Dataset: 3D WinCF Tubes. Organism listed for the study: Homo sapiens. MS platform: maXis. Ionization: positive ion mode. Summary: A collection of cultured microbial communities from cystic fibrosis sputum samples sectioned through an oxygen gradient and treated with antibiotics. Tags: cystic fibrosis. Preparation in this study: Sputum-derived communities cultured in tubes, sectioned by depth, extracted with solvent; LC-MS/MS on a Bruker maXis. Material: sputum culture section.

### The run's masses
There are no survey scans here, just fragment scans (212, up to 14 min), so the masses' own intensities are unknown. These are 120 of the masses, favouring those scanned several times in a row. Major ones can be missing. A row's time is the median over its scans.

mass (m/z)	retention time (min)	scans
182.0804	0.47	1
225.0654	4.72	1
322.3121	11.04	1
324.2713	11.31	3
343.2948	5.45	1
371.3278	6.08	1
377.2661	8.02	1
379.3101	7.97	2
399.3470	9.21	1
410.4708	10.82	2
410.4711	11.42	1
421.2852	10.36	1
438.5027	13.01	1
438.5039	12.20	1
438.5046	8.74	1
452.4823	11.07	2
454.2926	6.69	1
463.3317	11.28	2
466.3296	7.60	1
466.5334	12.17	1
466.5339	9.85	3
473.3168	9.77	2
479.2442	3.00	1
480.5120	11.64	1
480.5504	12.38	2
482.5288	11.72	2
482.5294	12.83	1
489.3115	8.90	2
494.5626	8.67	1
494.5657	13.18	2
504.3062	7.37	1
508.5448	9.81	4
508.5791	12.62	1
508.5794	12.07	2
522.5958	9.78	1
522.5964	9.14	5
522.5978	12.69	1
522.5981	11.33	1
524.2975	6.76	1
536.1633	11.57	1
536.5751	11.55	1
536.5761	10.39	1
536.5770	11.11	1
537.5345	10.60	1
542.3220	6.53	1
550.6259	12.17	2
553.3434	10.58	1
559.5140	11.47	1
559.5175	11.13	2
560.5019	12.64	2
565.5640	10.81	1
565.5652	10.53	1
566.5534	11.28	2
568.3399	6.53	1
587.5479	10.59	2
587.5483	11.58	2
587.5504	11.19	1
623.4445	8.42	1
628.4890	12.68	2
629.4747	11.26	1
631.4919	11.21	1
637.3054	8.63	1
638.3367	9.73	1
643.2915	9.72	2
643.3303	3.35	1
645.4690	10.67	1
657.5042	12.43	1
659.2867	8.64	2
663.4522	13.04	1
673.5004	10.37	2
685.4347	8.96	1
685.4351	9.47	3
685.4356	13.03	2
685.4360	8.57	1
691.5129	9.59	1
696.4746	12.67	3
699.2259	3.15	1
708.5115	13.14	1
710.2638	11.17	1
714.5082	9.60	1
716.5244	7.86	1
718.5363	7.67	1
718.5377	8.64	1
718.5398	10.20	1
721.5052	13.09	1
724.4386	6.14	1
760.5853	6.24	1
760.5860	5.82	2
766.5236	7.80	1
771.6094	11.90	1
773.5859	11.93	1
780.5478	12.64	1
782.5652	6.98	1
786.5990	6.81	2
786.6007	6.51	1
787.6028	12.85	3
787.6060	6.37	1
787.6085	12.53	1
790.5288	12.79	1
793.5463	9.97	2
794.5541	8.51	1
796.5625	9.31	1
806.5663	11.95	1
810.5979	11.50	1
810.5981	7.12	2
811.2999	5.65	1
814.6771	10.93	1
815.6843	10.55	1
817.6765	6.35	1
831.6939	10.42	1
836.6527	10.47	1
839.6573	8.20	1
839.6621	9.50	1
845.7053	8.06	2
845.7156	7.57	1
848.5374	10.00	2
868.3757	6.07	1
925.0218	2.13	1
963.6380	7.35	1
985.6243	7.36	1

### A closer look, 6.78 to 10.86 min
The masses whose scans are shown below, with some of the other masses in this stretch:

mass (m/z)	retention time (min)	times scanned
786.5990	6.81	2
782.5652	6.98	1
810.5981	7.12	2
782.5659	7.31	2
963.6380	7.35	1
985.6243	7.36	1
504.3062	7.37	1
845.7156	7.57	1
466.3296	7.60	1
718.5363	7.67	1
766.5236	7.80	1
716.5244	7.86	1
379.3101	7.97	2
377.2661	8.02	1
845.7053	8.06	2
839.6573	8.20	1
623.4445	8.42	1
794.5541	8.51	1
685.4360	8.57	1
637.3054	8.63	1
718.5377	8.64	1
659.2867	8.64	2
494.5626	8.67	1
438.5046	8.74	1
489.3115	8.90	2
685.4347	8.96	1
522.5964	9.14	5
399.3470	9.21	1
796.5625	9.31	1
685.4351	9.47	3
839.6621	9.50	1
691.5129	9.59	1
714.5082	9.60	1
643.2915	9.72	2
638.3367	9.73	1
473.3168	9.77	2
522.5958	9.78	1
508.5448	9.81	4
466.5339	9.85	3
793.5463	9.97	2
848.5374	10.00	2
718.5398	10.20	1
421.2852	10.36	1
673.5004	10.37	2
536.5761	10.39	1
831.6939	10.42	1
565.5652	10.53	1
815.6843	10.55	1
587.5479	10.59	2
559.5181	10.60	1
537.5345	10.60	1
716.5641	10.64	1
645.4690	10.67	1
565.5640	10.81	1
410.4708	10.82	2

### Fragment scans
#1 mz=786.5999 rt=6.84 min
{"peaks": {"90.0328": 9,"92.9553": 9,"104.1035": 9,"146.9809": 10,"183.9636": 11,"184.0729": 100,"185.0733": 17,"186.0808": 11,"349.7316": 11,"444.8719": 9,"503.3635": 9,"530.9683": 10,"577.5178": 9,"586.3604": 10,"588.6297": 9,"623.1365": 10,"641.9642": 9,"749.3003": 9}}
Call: Ion formula probably C44H85NO8P+. (p = 0.83). Class: Glycerophospholipids.
Fragment ions:
m/z 90.0328 C6H4N+
m/z 183.9636 C2H3NO7P+
m/z 577.5178 C37H69O4+

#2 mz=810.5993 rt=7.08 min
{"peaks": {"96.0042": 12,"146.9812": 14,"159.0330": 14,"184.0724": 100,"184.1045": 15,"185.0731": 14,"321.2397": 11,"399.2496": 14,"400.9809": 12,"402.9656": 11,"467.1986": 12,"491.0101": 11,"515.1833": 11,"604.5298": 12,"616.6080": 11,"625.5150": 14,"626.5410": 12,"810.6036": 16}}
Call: Probably PC 38:4, C46H84NO8P, as [M+H]+. (p = 0.75).
Fragment ions:
m/z 321.2397 C20H33O3+
m/z 604.5298 C38H70NO4+
m/z 810.6036 C46H85NO8P+ precursor

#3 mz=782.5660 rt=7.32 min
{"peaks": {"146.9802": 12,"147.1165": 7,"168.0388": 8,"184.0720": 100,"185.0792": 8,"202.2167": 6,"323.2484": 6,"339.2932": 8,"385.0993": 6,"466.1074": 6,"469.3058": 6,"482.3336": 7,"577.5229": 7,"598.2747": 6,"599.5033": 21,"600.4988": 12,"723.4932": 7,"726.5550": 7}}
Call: Likely formula C44H80NO8P ([M+H]+, ion C44H81NO8P+). (p = 0.89).
Fragment ions:
m/z 147.1165 C11H15+
m/z 185.0792 C9H13O4+
m/z 202.2167 C12H28NO+
m/z 469.3058 C26H46O5P+
m/z 599.5033 C39H67O4+
m/z 600.4988 C38H66NO4+
m/z 723.4932 C41H72O8P+ (C3H9N lost)

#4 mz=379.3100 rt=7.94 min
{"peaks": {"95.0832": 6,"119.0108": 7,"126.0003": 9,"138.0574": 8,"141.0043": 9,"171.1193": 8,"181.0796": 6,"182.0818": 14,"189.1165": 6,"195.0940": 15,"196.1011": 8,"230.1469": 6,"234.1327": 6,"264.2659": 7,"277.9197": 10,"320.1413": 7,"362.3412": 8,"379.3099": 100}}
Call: Ion formula probably C24H40N2Na+. This scan alone may not settle the call.

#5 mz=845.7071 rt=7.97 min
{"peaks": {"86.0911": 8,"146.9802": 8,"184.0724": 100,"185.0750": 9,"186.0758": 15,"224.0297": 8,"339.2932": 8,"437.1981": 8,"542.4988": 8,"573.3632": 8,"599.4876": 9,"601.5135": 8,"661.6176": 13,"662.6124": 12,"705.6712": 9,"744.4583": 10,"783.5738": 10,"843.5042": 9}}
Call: Tentatively the lipid PC O-40:2 (C48H94NO7P, [M+NH4]+). (p = 0.58).
Fragment ions:
m/z 224.0297 C6H11NO6P+
m/z 661.6176 C42H81N2O3+

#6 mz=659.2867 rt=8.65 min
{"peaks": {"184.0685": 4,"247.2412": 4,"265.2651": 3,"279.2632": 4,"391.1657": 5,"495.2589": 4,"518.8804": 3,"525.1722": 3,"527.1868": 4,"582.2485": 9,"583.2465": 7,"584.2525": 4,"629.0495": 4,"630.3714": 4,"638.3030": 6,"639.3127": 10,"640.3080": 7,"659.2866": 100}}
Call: Losses from the precursor: C2H5NO2 to 584.2525. No formula scored well. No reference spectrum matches.

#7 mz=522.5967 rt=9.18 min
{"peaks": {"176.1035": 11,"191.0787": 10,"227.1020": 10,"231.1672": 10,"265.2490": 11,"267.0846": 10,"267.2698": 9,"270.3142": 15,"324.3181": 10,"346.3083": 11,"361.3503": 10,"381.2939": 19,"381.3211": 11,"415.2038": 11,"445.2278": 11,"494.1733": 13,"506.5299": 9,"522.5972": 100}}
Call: Ion formula probably C36H76N+. Much of the strong signal is not assigned to this ion.

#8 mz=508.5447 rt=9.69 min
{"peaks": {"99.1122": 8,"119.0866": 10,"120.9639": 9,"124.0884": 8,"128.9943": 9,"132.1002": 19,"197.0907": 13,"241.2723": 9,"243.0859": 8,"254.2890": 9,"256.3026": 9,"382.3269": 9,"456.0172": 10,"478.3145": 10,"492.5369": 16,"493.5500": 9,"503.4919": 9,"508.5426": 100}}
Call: Ion formula probably C34H70NO+. This scan alone may not settle the call.

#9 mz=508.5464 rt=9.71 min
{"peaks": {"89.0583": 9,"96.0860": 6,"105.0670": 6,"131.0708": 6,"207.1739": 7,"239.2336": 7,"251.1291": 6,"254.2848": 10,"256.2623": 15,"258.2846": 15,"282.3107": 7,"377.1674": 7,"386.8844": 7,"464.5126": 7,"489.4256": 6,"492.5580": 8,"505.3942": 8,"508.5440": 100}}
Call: Ion formula probably C34H70NO+. This scan alone may not settle the call.

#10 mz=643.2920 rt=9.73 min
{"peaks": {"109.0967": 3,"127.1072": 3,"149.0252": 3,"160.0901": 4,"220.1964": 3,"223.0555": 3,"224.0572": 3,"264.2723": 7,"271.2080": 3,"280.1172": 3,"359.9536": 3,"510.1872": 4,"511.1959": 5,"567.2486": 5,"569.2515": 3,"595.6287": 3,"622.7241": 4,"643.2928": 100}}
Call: Ion formula C33H50NaO7P2+; adduct and structure open. This ion alone may not settle the call.

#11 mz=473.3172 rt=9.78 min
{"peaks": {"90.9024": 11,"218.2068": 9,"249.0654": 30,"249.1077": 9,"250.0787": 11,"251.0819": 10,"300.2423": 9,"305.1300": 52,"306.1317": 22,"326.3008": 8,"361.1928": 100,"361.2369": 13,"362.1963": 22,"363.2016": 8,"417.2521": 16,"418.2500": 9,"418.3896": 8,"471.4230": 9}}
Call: Likely formula C29H45O3P ([M+H]+, ion C29H46O3P+). (p = 0.86). Class: Benzene and substituted derivatives. This scan alone may not settle the call.
Chance of each structure for C29H45O3P [M+H]+:
24% bis(2,4-ditert-butylphenyl) methyl phosphite, COP(Oc1ccc(C(C)(C)C)cc1C(C)(C)C)Oc1ccc(C(C)(C)C)cc1C(C)(C)C
7% CC(C)(C)c1ccc(OP(C)(=O)Oc2ccc(C(C)(C)C)cc2C(C)(C)C)c(C(C)(C)C)c1
3% Cc1cc(C(C)(C)C)c(OP(O)Oc2ccc(C(C)(C)C)cc2C(C)(C)C)c(C(C)(C)C)c1
66% not listed
Fragment ions:
m/z 249.0654 C13H14O3P+
m/z 251.0819 C13H16O3P+
m/z 305.1300 C17H22O3P+
m/z 361.1928 C21H30O3P+
m/z 417.2521 C25H38O3P+ (C4H8 lost)

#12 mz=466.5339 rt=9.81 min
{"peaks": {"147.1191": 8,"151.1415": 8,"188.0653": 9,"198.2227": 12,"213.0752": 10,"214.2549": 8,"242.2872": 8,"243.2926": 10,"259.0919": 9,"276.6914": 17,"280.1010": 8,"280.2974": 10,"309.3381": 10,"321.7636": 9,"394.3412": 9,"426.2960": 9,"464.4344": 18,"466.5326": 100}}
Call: Ion formula probably C32H68N+.

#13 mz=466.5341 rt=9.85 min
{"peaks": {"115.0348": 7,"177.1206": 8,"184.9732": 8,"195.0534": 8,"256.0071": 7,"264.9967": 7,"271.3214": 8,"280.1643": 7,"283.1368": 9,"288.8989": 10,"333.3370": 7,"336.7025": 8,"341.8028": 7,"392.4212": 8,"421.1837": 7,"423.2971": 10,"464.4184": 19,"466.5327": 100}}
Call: Ion formula probably C32H68N+. This scan alone may not settle the call.

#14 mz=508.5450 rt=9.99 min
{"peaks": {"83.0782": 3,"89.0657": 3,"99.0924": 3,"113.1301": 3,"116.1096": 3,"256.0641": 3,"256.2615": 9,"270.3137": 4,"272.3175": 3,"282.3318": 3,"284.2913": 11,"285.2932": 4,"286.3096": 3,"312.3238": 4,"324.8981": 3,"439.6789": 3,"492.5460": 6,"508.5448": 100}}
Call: Ion formula probably C34H70NO+.

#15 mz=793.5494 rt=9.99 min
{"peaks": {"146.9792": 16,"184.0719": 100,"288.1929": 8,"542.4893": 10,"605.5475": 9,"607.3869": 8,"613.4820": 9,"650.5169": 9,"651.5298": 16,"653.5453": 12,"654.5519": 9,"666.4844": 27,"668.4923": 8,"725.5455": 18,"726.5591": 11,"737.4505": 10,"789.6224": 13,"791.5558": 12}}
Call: Tentatively the lipid PC 36:7 (C44H74NO8P, [M+NH4]+). (p = 0.65).
Fragment ions:
m/z 288.1929 C18H26NO2+
m/z 542.4893 C36H64NO2+
m/z 607.3869 C33H56N2O6P+
m/z 666.4844 C38H69NO6P+

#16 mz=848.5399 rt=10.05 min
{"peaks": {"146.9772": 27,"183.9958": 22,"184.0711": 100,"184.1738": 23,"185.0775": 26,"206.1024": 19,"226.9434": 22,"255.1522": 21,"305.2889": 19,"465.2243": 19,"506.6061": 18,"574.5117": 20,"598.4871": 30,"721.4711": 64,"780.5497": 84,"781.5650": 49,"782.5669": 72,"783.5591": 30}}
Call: Ion formula probably C45H80NNaO10P+. This ion alone may not settle the call.

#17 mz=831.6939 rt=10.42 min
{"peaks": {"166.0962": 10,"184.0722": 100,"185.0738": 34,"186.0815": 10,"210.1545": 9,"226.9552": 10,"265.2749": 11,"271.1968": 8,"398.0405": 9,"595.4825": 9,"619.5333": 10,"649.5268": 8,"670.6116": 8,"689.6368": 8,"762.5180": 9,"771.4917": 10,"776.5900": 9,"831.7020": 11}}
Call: Ion formula probably C47H96N2O7P+.
Fragment ions:
m/z 595.4825 C31H68N2O6P+
m/z 649.5268 C35H74N2O6P+
m/z 670.6116 C44H80NO3+
m/z 831.7020 C47H96N2O7P+ precursor

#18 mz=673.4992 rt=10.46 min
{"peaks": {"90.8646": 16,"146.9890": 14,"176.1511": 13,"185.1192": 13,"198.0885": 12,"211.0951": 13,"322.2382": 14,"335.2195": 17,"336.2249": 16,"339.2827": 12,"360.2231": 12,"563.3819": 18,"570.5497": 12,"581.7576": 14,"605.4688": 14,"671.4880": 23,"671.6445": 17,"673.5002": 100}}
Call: Ion formula probably C39H70NaO7+. This ion alone may not settle the call.

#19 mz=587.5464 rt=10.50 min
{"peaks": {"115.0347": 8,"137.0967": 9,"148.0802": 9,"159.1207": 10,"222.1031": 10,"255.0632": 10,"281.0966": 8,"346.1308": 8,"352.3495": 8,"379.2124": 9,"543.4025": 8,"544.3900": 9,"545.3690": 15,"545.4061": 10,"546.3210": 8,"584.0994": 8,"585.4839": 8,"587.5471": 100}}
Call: Ion formula probably C36H72N2NaO2+. This ion alone may not settle the call.

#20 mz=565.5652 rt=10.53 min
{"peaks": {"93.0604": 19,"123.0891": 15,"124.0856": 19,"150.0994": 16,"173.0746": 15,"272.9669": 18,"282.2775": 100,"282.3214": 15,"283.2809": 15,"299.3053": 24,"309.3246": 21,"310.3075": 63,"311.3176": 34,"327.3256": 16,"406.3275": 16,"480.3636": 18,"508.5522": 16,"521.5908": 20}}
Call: Ion formula C36H73N2O2+; adduct and structure open. This scan alone may not settle the call.

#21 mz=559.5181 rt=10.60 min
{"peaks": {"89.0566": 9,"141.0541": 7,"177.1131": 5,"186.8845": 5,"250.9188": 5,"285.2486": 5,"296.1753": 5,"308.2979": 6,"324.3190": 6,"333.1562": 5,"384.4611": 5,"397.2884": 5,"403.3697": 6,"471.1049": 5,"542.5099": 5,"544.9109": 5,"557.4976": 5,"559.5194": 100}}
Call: Ion formula C34H68N2NaO2+; adduct and structure open. This ion alone may not settle the call.

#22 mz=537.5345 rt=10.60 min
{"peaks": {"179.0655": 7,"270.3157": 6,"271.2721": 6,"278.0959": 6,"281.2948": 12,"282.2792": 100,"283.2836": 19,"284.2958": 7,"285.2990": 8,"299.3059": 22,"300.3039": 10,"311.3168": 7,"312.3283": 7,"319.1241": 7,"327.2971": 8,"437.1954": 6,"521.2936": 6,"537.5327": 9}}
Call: Ion formula probably C34H69N2O2+. This scan alone may not settle the call. (p = 0.73).
Chance of each structure for C34H68N2O2 [M+H]+:
24% N-[2-(hexadecanoylamino)ethyl]hexadecanamide, CCCCCCCCCCCCCCCC(=O)NCCNC(=O)CCCCCCCCCCCCCCC
3% 2-hexyl-N-[2-(2-hexyldecanoylamino)ethyl]decanamide, CCCCCCCCC(CCCCCC)C(=O)NCCNC(=O)C(CCCCCC)CCCCCCCC
73% not listed
Fragment ions:
m/z 270.3157 C18H40N+
m/z 271.2721 C16H35N2O+
m/z 281.2948 C18H37N2+
m/z 282.2792 C18H36NO+
m/z 284.2958 C18H38NO+
m/z 299.3059 C18H39N2O+
m/z 327.2971 C19H39N2O2+
m/z 537.5327 C34H69N2O2+ precursor

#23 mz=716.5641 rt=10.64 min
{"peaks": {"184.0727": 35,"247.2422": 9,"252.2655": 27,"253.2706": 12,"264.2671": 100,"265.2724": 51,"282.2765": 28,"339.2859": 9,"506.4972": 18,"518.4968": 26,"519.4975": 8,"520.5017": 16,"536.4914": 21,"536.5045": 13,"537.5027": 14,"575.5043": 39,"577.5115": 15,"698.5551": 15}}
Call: Losses from the precursor: H2O to 698.5551. No formula scored well. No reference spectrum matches.

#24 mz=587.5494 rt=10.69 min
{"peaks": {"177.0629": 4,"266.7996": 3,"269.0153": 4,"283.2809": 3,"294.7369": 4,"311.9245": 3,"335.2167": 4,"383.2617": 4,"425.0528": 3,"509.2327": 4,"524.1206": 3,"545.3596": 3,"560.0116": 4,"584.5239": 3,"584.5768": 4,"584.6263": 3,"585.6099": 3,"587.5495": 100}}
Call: Ion formula probably C36H72N2NaO2+. This ion alone may not settle the call.

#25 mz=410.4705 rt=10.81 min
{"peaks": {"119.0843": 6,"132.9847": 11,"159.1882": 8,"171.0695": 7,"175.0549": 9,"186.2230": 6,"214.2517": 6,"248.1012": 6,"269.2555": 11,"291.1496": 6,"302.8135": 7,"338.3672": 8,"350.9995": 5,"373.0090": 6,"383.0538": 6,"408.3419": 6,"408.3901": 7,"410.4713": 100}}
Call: Ion formula probably C28H60N+. This scan alone may not settle the call.

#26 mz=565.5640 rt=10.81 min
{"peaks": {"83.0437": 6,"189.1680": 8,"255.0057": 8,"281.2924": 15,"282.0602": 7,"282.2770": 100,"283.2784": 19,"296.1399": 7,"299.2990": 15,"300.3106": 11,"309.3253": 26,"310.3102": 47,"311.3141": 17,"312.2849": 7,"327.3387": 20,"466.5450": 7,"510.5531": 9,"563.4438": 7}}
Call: [M+H]+ of C36H72N2O2; probably N-[2-(hexadecanoylamino)ethyl]octadecanamide, CCCCCCCCCCCCCCCCCC(=O)NCCNC(=O)CCCCCCCCCCCCCCC or a near isomer. This scan alone may not settle the call. (p = 0.73).
Fragment ions:
m/z 281.2924 C18H37N2+
m/z 282.2770 C18H36NO+
m/z 309.3253 C20H41N2+
m/z 310.3102 C20H40NO+
m/z 327.3387 C20H43N2O+

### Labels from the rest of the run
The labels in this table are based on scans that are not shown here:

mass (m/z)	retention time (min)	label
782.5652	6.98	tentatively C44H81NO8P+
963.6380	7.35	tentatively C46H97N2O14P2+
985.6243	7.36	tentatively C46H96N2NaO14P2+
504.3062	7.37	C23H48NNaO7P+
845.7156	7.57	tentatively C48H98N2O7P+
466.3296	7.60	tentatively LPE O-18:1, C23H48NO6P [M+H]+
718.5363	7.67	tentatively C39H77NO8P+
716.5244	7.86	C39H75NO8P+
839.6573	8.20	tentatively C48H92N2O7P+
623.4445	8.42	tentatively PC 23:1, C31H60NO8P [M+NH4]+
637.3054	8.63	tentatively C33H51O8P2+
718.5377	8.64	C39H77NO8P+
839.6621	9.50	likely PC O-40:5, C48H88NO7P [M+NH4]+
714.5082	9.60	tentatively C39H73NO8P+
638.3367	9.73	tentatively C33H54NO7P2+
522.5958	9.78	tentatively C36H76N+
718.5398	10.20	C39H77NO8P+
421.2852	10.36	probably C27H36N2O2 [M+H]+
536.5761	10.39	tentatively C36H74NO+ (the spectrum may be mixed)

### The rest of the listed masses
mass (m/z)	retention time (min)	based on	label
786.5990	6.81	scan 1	tentatively C44H85NO8P+
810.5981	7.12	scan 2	likely PC 38:4, C46H84NO8P [M+H]+
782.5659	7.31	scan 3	probably C44H80NO8P [M+H]+
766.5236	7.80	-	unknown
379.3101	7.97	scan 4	tentatively C24H40N2Na+
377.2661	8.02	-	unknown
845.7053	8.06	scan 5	tentatively PC O-40:2, C48H94NO7P [M+NH4]+
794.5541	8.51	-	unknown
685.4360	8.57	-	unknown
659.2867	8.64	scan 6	unknown
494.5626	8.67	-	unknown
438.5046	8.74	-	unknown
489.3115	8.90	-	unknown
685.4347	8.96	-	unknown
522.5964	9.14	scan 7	tentatively C36H76N+ (the spectrum may be mixed)
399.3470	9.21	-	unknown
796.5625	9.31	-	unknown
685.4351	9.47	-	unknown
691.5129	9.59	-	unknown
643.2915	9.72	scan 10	probably C33H50NaO7P2+
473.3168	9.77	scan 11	probably C29H45O3P [M+H]+
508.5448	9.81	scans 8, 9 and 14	tentatively C34H70NO+
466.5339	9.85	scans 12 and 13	tentatively C32H68N+
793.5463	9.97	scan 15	tentatively PC 36:7, C44H74NO8P [M+NH4]+
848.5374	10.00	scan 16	tentatively C45H80NNaO10P+
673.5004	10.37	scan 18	tentatively C39H70NaO7+
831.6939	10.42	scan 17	tentatively C47H96N2O7P+
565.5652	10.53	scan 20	probably C36H73N2O2+
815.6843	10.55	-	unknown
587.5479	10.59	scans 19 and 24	tentatively C36H72N2NaO2+
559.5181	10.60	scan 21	probably C34H68N2NaO2+
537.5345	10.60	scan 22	tentatively C34H69N2O2+
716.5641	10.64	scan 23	unknown
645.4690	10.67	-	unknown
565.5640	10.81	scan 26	likely N-[2-(hexadecanoylamino)ethyl]octadecanamide or an isomer, C36H72N2O2 [M+H]+, usually a lab contaminant
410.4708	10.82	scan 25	tentatively C28H60N+